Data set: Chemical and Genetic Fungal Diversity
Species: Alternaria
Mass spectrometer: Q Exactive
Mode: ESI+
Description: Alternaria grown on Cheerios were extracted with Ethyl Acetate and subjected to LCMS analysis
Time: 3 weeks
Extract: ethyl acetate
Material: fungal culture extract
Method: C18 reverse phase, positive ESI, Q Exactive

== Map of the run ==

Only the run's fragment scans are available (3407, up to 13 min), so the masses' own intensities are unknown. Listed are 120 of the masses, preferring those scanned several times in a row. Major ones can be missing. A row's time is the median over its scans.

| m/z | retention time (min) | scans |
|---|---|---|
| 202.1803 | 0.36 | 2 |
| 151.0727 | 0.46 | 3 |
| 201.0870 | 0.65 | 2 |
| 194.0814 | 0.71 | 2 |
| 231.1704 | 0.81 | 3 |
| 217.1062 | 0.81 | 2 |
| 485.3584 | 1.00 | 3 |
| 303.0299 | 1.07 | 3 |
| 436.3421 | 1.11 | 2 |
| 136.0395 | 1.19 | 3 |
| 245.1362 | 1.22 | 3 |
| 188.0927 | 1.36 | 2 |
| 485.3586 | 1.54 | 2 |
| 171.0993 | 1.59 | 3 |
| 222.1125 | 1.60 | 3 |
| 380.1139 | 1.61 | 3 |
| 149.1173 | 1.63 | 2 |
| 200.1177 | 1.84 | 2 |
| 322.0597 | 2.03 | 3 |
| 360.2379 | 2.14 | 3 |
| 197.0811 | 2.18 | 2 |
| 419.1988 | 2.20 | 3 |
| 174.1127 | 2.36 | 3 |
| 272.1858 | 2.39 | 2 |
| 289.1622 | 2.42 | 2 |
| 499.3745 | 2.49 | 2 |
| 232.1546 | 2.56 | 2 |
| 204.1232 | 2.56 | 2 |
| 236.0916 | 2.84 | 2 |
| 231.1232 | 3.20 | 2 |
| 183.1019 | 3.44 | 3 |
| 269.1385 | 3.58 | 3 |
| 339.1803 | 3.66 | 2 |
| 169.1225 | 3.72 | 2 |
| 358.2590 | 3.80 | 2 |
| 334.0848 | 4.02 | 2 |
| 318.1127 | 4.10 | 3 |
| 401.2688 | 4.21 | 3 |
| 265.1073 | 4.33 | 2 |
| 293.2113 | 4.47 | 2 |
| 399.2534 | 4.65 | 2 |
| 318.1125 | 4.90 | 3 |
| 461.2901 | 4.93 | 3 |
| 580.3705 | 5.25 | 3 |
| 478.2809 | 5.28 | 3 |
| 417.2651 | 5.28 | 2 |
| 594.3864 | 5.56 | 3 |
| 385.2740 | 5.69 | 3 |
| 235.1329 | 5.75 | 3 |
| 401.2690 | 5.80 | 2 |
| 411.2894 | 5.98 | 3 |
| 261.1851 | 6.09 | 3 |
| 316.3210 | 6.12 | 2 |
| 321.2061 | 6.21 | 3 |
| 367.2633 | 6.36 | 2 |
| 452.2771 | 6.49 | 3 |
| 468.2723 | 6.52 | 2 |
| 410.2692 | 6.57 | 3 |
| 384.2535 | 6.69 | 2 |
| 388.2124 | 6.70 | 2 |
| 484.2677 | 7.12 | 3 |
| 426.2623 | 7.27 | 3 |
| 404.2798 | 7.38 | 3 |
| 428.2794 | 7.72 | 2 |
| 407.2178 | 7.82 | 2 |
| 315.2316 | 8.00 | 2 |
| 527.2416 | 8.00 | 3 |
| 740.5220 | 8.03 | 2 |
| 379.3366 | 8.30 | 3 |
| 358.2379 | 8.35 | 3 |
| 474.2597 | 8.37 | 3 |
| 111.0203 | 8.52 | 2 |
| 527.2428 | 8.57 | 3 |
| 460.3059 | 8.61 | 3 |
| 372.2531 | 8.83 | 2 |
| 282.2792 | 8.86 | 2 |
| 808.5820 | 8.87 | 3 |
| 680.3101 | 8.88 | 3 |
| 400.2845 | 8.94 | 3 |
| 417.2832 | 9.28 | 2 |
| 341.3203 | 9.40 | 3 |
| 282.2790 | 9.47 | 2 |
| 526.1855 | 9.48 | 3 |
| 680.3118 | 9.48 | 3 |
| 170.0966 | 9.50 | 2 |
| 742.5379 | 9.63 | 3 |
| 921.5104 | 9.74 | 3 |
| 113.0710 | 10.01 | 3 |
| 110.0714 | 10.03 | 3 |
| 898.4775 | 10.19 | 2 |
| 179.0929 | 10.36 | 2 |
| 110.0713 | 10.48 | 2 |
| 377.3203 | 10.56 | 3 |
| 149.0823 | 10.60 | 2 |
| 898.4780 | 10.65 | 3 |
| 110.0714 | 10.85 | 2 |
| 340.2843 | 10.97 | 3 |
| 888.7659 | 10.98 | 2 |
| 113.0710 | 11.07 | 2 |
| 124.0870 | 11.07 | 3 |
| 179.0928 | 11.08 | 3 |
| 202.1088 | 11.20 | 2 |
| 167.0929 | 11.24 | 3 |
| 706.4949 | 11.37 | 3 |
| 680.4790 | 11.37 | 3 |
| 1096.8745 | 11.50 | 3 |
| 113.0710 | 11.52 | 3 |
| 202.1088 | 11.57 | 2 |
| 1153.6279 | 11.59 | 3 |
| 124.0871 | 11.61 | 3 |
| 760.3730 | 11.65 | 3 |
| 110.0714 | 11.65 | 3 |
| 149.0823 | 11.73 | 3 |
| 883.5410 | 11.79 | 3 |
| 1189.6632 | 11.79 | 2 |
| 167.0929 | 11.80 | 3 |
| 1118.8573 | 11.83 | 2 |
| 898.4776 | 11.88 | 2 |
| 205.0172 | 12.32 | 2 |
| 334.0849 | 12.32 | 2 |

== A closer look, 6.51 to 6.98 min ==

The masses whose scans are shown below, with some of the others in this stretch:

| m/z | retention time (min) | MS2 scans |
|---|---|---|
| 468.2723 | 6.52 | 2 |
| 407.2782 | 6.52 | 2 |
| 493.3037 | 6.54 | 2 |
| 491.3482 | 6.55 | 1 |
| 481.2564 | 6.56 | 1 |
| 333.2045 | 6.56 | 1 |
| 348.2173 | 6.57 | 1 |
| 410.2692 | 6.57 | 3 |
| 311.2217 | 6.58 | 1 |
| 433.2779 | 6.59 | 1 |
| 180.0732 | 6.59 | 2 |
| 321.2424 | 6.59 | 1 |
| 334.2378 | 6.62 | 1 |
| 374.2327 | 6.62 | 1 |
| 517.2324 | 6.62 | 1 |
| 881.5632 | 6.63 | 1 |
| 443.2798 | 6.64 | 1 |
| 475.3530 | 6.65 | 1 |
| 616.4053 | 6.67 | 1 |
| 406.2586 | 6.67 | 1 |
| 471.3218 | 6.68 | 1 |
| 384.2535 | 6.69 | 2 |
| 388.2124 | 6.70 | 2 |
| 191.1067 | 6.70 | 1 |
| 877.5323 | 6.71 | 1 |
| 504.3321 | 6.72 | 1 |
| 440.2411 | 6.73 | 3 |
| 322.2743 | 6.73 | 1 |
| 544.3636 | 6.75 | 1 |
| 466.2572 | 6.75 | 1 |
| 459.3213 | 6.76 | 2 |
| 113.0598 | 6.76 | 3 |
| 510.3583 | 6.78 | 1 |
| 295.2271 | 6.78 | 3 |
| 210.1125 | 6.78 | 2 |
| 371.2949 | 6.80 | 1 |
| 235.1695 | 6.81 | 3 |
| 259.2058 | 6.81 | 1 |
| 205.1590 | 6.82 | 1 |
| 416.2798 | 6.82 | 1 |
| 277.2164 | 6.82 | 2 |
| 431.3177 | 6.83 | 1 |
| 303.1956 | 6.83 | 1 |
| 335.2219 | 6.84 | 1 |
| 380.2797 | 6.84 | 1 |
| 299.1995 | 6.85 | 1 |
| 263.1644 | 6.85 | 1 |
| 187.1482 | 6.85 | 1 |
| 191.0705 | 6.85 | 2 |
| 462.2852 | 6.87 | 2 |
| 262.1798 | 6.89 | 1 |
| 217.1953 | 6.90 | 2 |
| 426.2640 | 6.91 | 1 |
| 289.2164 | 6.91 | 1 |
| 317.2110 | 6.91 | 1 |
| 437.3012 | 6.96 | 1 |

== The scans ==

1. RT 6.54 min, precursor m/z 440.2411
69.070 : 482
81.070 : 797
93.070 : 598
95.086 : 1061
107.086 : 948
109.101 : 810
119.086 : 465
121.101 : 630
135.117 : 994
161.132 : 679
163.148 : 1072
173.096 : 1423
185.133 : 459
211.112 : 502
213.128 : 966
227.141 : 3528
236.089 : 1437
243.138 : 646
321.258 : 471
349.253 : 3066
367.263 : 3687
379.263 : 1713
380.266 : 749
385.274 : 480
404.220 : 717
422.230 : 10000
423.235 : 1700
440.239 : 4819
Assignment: C24H35NNaO5+; most likely C24H35NO5 as [M+Na]+. No structure assigned. (p = 0.96).
Fragment ions: 69.070: C5H9+; 81.070: C6H9+; 93.070: C7H9+; 95.086: C7H11+; 107.086: C8H11+; 109.101: C8H13+; 119.086: C9H11+; 121.101: C9H13+; 135.117: C10H15+; 161.132: C12H17+; 163.148: C12H19+; 173.096: C12H13O+; 185.133: C14H17+; 211.112: C15H15O+; 213.128: C15H17O+; 227.141: C14H20NaO+; 236.089: C10H15NNaO4+; 243.138: C16H19O2+; 422.230: C24H33NNaO4+ (loss of H2O); 440.239: precursor

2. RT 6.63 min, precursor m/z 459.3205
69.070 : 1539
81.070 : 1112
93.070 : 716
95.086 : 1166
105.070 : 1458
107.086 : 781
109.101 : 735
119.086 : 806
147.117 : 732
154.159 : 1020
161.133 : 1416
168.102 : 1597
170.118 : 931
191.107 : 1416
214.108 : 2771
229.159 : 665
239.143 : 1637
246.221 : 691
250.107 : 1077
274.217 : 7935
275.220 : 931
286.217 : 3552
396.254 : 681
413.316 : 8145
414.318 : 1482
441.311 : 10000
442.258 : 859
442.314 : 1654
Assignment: Losses from the precursor: H2O to 441.311. Tentative formulas, best first: C27H43N2O4+ 0.76. The first would be C27H42N2O4 as [M+H]+. If C27H43N2O4+: peaks explained: 441.311 C27H41N2O3+, 413.316 C26H41N2O2+, 396.254 C25H34NO3+, 286.217 C19H28NO+, 274.217 C18H28NO+, 250.107 C13H16NO4+, 246.221 C17H28N+, 239.143 C17H19O+, 229.159 C16H21O+, 214.108 C10H16NO4+, 191.107 C12H15O2+, 170.118 C9H16NO2+, 168.102 C9H14NO2+, 161.133 C12H17+, 154.159 C10H20N+, 147.117 C11H15+, 119.086 C9H11+, 109.101 C8H13+, 107.086 C8H11+, 105.070 C8H9+, 95.086 C7H11+, 93.070 C7H9+, 81.070 C6H9+, 69.070 C5H9+.

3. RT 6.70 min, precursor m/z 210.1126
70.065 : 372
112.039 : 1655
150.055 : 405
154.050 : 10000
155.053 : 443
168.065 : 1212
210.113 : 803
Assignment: Ion formula C11H16NO3+; adduct and structure open. (p = 1.00).
Fragment ions: 112.039: C5H6NO2+ (loss of C6H10O); 150.055: C8H8NO2+ (loss of C3H8O); 154.050: C7H8NO3+ (loss of C4H8); 168.065: C8H10NO3+ (loss of C3H6); 210.113: precursor

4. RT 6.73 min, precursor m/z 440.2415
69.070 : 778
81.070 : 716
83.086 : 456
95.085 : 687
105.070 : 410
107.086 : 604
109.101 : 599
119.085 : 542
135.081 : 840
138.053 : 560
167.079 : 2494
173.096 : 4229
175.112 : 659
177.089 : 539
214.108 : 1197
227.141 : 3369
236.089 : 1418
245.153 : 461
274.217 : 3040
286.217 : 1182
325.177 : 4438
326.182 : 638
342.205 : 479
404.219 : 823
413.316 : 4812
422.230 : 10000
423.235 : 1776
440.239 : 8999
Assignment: Losses from the precursor: H2O to 422.230. Small ions: 135.081 C9H11O+, 119.085 C9H11+, 109.101 C8H13+, 107.086 C8H11+, 95.085 C7H11+, 81.070 C6H9+, 69.070 C5H9+.

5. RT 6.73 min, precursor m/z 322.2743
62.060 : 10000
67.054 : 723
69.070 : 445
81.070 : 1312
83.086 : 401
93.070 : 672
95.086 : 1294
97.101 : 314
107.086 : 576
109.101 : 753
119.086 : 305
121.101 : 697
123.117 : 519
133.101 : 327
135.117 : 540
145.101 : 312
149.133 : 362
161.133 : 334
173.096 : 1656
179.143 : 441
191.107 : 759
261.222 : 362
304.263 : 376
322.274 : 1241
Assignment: A weak lead: NAE 18:3, C20H35NO2, [M+H]+. (p = 0.96).
Fragment ions: 62.060: C2H8NO+; 67.054: C5H7+; 69.070: C5H9+; 81.070: C6H9+; 83.086: C6H11+; 93.070: C7H9+; 95.086: C7H11+; 107.086: C8H11+; 109.101: C8H13+; 121.101: C9H13+; 123.117: C9H15+; 135.117: C10H15+; 173.096: C12H13O+; 179.143: C12H19O+; 322.274: precursor

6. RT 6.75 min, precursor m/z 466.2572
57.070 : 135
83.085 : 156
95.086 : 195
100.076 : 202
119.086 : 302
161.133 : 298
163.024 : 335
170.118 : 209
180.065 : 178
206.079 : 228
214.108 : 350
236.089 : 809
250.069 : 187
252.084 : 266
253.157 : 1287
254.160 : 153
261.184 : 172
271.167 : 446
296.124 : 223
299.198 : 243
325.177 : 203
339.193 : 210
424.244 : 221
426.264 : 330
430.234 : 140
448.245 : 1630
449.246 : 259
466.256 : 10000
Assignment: C26H37NNaO5+; most likely C26H37NO5 as [M+Na]+. No structure assigned. (p = 0.85).
Fragment ions: 57.070: C4H9+; 83.085: C6H11+; 95.086: C7H11+; 100.076: C5H10NO+; 119.086: C9H11+; 161.133: C12H17+; 163.024: C6H6NNaO3+•; 170.118: C9H16NO2+; 180.065: C9H10NO3+; 206.079: C9H13NNaO3+; 214.108: C10H16NO4+; 236.089: C10H15NNaO4+; 250.069: C10H13NNaO5+; 252.084: C10H15NNaO5+; 253.157: C16H22NaO+; 271.167: C16H24NaO2+; 299.198: C18H28NaO2+; 325.177: C19H26NaO3+; 339.193: C20H28NaO3+; 426.264: C26H36NO4+ (loss of HNaO); 448.245: C26H35NNaO4+ (loss of H2O); 466.256: precursor

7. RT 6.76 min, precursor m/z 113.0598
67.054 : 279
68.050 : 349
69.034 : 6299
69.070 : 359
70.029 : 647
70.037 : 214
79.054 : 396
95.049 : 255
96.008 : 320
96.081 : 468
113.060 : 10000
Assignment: Tentatively (Hydroxyethyl)methacrylate, C=C(C)C(=O)OCCO (C6H10O3, [M+H-H2O]+). (p = 0.67).
Chance of each structure for C6H10O3 [M+H-H2O]+: (Hydroxyethyl)methacrylate, C=C(C)C(=O)OCCO, p=0.67; other, p=0.33
Fragment ions: 67.054: C5H7+ (loss of CH2O2); 69.034: C4H5O+ (loss of C2H4O); 69.070: C5H9+ (loss of CO2); 95.049: C6H7O+ (loss of H2O); 113.060: precursor

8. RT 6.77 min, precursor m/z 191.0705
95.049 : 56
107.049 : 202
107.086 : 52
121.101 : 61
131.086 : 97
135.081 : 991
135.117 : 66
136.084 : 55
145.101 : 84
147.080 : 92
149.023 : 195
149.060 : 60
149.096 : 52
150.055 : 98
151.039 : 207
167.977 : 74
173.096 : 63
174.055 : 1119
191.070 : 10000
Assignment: Probably not a sample metabolite as such: calcium adduct ion, CaC5H15N2O3+. (p = 0.74)

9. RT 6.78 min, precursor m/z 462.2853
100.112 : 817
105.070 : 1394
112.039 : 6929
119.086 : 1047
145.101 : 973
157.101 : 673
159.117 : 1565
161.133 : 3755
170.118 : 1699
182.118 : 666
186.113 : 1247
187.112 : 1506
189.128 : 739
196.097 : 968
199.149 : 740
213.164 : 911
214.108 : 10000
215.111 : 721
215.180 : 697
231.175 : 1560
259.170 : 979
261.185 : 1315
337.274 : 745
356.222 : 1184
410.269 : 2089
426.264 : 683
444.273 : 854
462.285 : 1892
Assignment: C26H40NO6+; most likely C26H39NO6 as [M+H]+. No structure assigned. (p = 0.92).
Fragment ions: 100.112: C6H14N+; 105.070: C8H9+; 112.039: C5H6NO2+; 119.086: C9H11+; 145.101: C11H13+; 157.101: C12H13+; 159.117: C12H15+; 161.133: C12H17+; 170.118: C9H16NO2+; 182.118: C10H16NO2+; 186.113: C9H16NO3+; 187.112: C13H15O+; 189.128: C13H17O+; 196.097: C10H14NO3+; 199.149: C15H19+; 213.164: C16H21+; 214.108: C10H16NO4+; 215.180: C16H23+; 231.175: C16H23O+; 259.170: C17H23O2+; 261.185: C17H25O2+; 337.274: C21H37O3+; 356.222: C22H30NO3+; 426.264: C26H36NO4+ (loss of 2 H2O); 444.273: C26H38NO5+ (loss of H2O); 462.285: precursor

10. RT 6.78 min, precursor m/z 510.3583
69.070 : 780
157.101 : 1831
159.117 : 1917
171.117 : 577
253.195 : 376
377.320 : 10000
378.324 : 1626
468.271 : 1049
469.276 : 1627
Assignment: Best ion formula, uncertain: C32H48NO4+. (p = 0.88).
Fragment ions: 69.070: C5H9+; 157.101: C12H13+; 159.117: C12H15+; 171.117: C13H15+; 377.320: C28H41+

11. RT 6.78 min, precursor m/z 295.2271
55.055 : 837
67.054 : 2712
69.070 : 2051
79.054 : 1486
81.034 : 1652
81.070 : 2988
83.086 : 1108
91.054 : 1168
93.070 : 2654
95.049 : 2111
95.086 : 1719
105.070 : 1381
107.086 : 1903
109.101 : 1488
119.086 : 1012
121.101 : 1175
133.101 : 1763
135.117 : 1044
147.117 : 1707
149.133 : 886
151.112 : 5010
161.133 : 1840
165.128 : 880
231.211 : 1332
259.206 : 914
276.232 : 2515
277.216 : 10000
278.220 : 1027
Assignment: A weak lead: FA 18:3;O, C18H30O3, [M+H]+. (p = 0.56).
Fragment ions: 55.055: C4H7+; 67.054: C5H7+; 69.070: C5H9+; 79.054: C6H7+; 81.034: C5H5O+; 81.070: C6H9+; 83.086: C6H11+; 91.054: C7H7+; 93.070: C7H9+; 95.049: C6H7O+; 95.086: C7H11+; 105.070: C8H9+; 107.086: C8H11+; 109.101: C8H13+; 119.086: C9H11+; 121.101: C9H13+; 133.101: C10H13+; 135.117: C10H15+; 147.117: C11H15+; 149.133: C11H17+; 151.112: C10H15O+; 161.133: C12H17+; 165.128: C11H17O+; 231.211: C17H27+ (loss of CH2O2 + H2O); 259.206: C18H27O+ (loss of 2 H2O); 277.216: C18H29O2+ (loss of H2O)

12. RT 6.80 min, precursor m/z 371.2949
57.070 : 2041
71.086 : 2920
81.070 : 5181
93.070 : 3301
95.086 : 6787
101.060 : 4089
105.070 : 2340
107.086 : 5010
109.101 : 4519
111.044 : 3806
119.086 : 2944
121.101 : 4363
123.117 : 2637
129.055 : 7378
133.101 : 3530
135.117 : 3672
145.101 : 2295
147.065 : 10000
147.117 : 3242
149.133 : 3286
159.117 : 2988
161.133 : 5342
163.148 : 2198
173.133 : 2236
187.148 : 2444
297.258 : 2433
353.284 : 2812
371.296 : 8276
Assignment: Ion formula C25H39O2+; adduct and structure open. (p = 1.00).
Fragment ions: 57.070: C4H9+; 71.086: C5H11+; 81.070: C6H9+; 93.070: C7H9+; 95.086: C7H11+; 101.060: C5H9O2+; 105.070: C8H9+; 107.086: C8H11+; 109.101: C8H13+; 111.044: C6H7O2+; 119.086: C9H11+; 121.101: C9H13+; 123.117: C9H15+; 133.101: C10H13+; 135.117: C10H15+; 145.101: C11H13+; 147.117: C11H15+; 149.133: C11H17+; 159.117: C12H15+; 161.133: C12H17+; 163.148: C12H19+; 173.133: C13H17+; 187.148: C14H19+; 297.258: C22H33+ (loss of C3H6O2); 353.284: C25H37O+ (loss of H2O); 371.296: precursor

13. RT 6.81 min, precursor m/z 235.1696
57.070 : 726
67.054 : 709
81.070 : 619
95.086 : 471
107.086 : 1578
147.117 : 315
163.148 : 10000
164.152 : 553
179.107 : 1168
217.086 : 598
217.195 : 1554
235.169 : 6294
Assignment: C15H23O2+; most likely C15H22O2 as [M+H]+. No structure assigned. (p = 0.75).
Chance of each structure for C15H22O2 [M+H]+: ethenyl 3,5-dimethyladamantane-1-carboxylate, C=COC(=O)C12CC3CC(C)(CC(C)(C3)C1)C2, p=0.21; (3,5-dimethyl-1-adamantyl) prop-2-enoate, C=CC(=O)OC12CC3CC(C)(CC(C)(C3)C1)C2, p=0.04; other, p=0.75
Fragment ions: 57.070: C4H9+; 67.054: C5H7+; 81.070: C6H9+; 95.086: C7H11+; 107.086: C8H11+; 163.148: C12H19+ (loss of C3H4O2); 179.107: C11H15O2+ (loss of C4H8); 235.169: precursor

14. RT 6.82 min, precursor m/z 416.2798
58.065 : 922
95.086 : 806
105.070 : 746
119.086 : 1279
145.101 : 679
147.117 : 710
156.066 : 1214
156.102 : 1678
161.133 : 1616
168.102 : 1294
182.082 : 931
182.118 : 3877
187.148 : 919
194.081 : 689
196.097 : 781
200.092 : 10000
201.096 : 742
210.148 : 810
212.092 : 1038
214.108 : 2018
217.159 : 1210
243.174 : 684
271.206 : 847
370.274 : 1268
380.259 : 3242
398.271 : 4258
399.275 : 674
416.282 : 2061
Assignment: C25H38NO4+; most likely C25H37NO4 as [M+H]+. No structure assigned. (p = 0.99).
Chance of each structure for C25H37NO4 [M+H]+: CC1CC(C)C2C(C=CC(C3(C)OC3C)C2C(=O)C2=C(O)C(C(C)C)N(C)C2=O)C1, p=0.20; other, p=0.80
Fragment ions: 58.065: C3H8N+; 95.086: C7H11+; 105.070: C8H9+; 119.086: C9H11+; 145.101: C11H13+; 147.117: C11H15+; 156.066: C7H10NO3+; 156.102: C8H14NO2+; 161.133: C12H17+; 168.102: C9H14NO2+; 182.082: C9H12NO3+; 182.118: C10H16NO2+; 187.148: C14H19+; 194.081: C10H12NO3+; 196.097: C10H14NO3+; 200.092: C9H14NO4+; 210.148: C12H20NO2+; 212.092: C10H14NO4+; 214.108: C10H16NO4+; 217.159: C15H21O+; 243.174: C17H23O+; 271.206: C19H27O+; 370.274: C24H36NO2+ (loss of CH2O2); 380.259: C25H34NO2+ (loss of 2 H2O); 398.271: C25H36NO3+ (loss of H2O); 416.282: precursor

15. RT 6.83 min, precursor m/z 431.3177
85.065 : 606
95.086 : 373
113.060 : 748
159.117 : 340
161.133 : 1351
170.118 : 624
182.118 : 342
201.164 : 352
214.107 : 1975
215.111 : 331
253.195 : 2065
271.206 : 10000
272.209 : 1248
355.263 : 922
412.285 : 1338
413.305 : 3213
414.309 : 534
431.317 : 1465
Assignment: C27H43O4+; most likely C27H42O4 as [M+H]+. No structure assigned. (p = 0.96).
Fragment ions: 85.065: C5H9O+; 113.060: C6H9O2+; 161.133: C12H17+; 253.195: C19H25+; 271.206: C19H27O+; 355.263: C24H35O2+ (loss of C3H8O2); 413.305: C27H41O3+ (loss of H2O); 431.317: precursor

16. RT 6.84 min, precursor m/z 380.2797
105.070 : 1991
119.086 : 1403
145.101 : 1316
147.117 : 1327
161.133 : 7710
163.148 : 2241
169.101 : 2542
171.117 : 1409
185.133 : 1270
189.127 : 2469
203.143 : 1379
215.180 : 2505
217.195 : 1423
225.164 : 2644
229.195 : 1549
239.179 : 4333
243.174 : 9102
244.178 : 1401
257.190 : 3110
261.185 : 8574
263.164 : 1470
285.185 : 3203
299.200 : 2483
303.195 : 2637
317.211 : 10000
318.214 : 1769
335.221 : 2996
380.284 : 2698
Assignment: C22H38NO4+; most likely C22H34O4 as [M+NH4]+. No structure assigned. This scan alone may not settle the call. (p = 0.79).
Fragment ions: 105.070: C8H9+; 119.086: C9H11+; 145.101: C11H13+; 147.117: C11H15+; 161.133: C12H17+; 163.148: C12H19+; 169.101: C13H13+; 171.117: C13H15+; 185.133: C14H17+; 189.127: C13H17O+; 203.143: C14H19O+; 215.180: C16H23+; 217.195: C16H25+; 229.195: C17H25+; 261.185: C17H25O2+; 263.164: C16H23O3+; 285.185: C19H25O2+; 299.200: C20H27O2+; 303.195: C19H27O3+; 317.211: C20H29O3+; 335.221: C20H31O4+ (loss of C2H7N); 380.284: precursor

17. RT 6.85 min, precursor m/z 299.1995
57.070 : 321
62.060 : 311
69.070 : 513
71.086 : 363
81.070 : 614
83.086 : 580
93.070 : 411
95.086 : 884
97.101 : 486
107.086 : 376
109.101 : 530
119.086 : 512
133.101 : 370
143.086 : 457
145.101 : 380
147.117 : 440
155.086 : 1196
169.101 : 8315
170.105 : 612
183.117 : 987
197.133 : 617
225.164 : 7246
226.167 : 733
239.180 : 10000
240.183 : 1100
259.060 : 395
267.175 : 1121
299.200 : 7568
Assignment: Best ion formula, uncertain: C18H28NaO2+. This ion alone may not settle the call. (p = 0.83).
Fragment ions: 69.070: C5H9+; 81.070: C6H9+; 83.086: C6H11+; 93.070: C7H9+; 95.086: C7H11+; 97.101: C7H13+; 109.101: C8H13+; 119.086: C9H11+; 143.086: C11H11+; 147.117: C11H15+; 155.086: C12H11+; 197.133: C15H17+; 225.164: C17H21+; 239.180: C18H23+; 299.200: precursor

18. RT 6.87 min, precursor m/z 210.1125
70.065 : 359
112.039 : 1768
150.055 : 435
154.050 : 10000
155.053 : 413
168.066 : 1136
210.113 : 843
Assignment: Ion formula C11H16NO3+; adduct and structure open. (p = 1.00).
Fragment ions: 112.039: C5H6NO2+ (loss of C6H10O); 150.055: C8H8NO2+ (loss of C3H8O); 154.050: C7H8NO3+ (loss of C4H8); 168.066: C8H10NO3+ (loss of C3H6); 210.113: precursor

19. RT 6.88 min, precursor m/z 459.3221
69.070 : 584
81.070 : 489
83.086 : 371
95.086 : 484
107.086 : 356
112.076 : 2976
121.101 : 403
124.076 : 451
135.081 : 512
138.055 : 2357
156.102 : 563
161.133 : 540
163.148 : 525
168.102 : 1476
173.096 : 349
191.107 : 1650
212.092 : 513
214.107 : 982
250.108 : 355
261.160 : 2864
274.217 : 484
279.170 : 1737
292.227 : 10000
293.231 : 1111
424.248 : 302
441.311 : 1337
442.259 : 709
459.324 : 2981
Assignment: Ion formula C27H43N2O4+; adduct and structure open. (p = 1.00).
Fragment ions: 69.070: C5H9+; 81.070: C6H9+; 95.086: C7H11+; 112.076: C6H10NO+; 121.101: C9H13+; 124.076: C7H10NO+; 135.081: C9H11O+; 138.055: C7H8NO2+; 156.102: C8H14NO2+; 161.133: C12H17+; 163.148: C12H19+; 168.102: C9H14NO2+; 191.107: C12H15O2+; 212.092: C10H14NO4+; 214.107: C10H16NO4+; 261.160: C15H21N2O2+; 274.217: C18H28NO+; 279.170: C15H23N2O3+; 292.227: C18H30NO2+; 441.311: C27H41N2O3+ (loss of H2O); 459.324: precursor

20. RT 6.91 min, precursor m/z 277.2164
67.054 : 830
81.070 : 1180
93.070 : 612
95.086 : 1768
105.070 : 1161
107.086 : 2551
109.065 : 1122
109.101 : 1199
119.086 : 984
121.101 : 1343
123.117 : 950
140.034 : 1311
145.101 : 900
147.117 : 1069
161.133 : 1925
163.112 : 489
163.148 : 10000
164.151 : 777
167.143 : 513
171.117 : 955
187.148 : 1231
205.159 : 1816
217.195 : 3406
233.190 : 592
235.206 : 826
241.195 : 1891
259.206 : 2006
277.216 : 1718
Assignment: Ion formula C18H29O2+; adduct and structure open. (p = 1.00).
Fragment ions: 67.054: C5H7+; 81.070: C6H9+; 93.070: C7H9+; 95.086: C7H11+; 105.070: C8H9+; 107.086: C8H11+; 109.065: C7H9O+; 109.101: C8H13+; 119.086: C9H11+; 121.101: C9H13+; 123.117: C9H15+; 145.101: C11H13+; 147.117: C11H15+; 161.133: C12H17+; 163.112: C11H15O+; 163.148: C12H19+; 167.143: C11H19O+; 187.148: C14H19+ (loss of C4H10O2); 205.159: C14H21O+ (loss of C4H8O); 217.195: C16H25+ (loss of C2H4O2); 233.190: C16H25O+ (loss of C2H4O); 235.206: C16H27O+ (loss of C2H2O); 241.195: C18H25+ (loss of 2 H2O); 259.206: C18H27O+ (loss of H2O); 277.216: precursor

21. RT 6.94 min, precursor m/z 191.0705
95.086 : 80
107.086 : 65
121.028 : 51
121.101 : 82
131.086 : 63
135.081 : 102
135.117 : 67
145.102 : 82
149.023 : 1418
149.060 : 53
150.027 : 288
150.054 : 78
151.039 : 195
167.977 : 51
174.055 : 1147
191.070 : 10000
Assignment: Ion formula C11H11O3+; adduct and structure open. This scan alone may not settle the call. (p = 0.97).
Chance of each structure for C11H12O4 [M+H-H2O]+: 2-propoxycarbonylbenzoic acid, CCCOC(=O)c1ccccc1C(=O)O, p=0.36; other, p=0.64
Fragment ions: 107.086: C8H11+ (loss of C3O3); 135.081: C9H11O+ (loss of C2O2); 149.023: C8H5O3+ (loss of C3H6); 151.039: C8H7O3+ (loss of C3H4); 191.070: precursor

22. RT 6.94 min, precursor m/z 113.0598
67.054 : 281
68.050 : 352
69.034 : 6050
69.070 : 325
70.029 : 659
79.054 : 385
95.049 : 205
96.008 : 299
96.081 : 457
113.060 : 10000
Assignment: Ion formula C6H9O2+; adduct and structure open. (p = 1.00).
Chance of each structure for C6H10O3 [M+H-H2O]+: (Hydroxyethyl)methacrylate, C=C(C)C(=O)OCCO, p=0.39; other, p=0.61
Fragment ions: 67.054: C5H7+ (loss of CH2O2); 69.034: C4H5O+ (loss of C2H4O); 69.070: C5H9+ (loss of CO2); 113.060: precursor

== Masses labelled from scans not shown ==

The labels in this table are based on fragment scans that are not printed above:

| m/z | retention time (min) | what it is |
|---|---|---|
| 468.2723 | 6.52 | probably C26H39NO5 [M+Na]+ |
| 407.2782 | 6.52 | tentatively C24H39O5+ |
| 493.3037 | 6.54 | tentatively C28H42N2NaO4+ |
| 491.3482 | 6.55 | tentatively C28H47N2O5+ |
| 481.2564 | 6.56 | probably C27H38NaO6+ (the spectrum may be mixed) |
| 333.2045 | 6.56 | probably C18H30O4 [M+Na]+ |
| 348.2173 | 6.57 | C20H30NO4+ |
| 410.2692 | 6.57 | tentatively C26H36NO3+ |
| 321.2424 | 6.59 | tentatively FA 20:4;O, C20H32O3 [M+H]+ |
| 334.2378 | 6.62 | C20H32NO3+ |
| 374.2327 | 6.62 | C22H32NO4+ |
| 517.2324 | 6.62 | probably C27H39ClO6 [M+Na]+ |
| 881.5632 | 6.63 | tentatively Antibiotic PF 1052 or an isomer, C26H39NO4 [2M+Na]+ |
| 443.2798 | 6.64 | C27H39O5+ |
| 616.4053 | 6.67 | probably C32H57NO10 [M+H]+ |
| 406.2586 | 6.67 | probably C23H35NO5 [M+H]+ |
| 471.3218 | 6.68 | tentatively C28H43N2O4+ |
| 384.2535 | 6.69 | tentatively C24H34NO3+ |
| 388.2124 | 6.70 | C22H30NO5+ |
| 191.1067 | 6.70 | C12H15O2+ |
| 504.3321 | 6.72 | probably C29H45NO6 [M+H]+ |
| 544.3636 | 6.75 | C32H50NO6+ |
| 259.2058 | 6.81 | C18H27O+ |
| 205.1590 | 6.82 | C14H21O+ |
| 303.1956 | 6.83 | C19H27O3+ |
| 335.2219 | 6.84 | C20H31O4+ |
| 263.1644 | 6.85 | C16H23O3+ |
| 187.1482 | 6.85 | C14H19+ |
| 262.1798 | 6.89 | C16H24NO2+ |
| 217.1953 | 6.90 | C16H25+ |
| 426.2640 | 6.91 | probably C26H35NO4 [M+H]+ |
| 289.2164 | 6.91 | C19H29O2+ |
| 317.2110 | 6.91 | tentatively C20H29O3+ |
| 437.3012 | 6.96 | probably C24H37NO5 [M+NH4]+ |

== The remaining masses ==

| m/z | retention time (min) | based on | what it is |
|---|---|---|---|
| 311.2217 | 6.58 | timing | probably [M+H]+ of the molecule that gives 333.2045 (C18H30O4) |
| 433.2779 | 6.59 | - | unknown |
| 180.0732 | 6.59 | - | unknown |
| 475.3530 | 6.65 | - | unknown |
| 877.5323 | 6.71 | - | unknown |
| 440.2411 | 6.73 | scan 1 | probably C24H35NO5 [M+Na]+ |
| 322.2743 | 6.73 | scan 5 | tentatively NAE 18:3, C20H35NO2 [M+H]+ |
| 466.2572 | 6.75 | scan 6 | probably C26H37NO5 [M+Na]+ |
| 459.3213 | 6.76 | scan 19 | C27H43N2O4+ |
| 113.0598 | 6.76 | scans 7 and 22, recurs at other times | tentatively (Hydroxyethyl)methacrylate, C6H10O3 [M+H-H2O]+, usually a lab contaminant (perhaps background, or a peak's tail) |
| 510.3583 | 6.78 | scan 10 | tentatively C32H48NO4+ |
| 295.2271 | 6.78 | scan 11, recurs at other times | tentatively FA 18:3;O, C18H30O3 [M+H]+ (perhaps background, or a peak's tail) |
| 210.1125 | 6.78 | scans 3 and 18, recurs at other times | C11H16NO3+ (perhaps background, or a peak's tail) |
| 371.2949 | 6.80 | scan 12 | C25H39O2+ |
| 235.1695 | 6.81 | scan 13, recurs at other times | probably C15H22O2 [M+H]+ (perhaps background, or a peak's tail) |
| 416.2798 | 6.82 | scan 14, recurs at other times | probably C25H37NO4 [M+H]+ (perhaps background, or a peak's tail) |
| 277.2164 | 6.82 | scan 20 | C18H29O2+ |
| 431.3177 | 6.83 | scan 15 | probably C27H42O4 [M+H]+ |
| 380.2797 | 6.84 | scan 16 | probably C22H34O4 [M+NH4]+ |
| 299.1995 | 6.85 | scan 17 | tentatively C18H28NaO2+ |
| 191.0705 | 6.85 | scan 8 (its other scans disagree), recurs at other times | probably a calcium adduct ion (perhaps background, or a peak's tail) |
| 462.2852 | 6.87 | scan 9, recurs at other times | probably C26H39NO6 [M+H]+ (perhaps background, or a peak's tail) |

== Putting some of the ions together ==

- At 6.56 min, 2 masses probably come from one molecule, C18H30O4: 333.2045 [M+Na]+ and 311.2217 [M+H]+.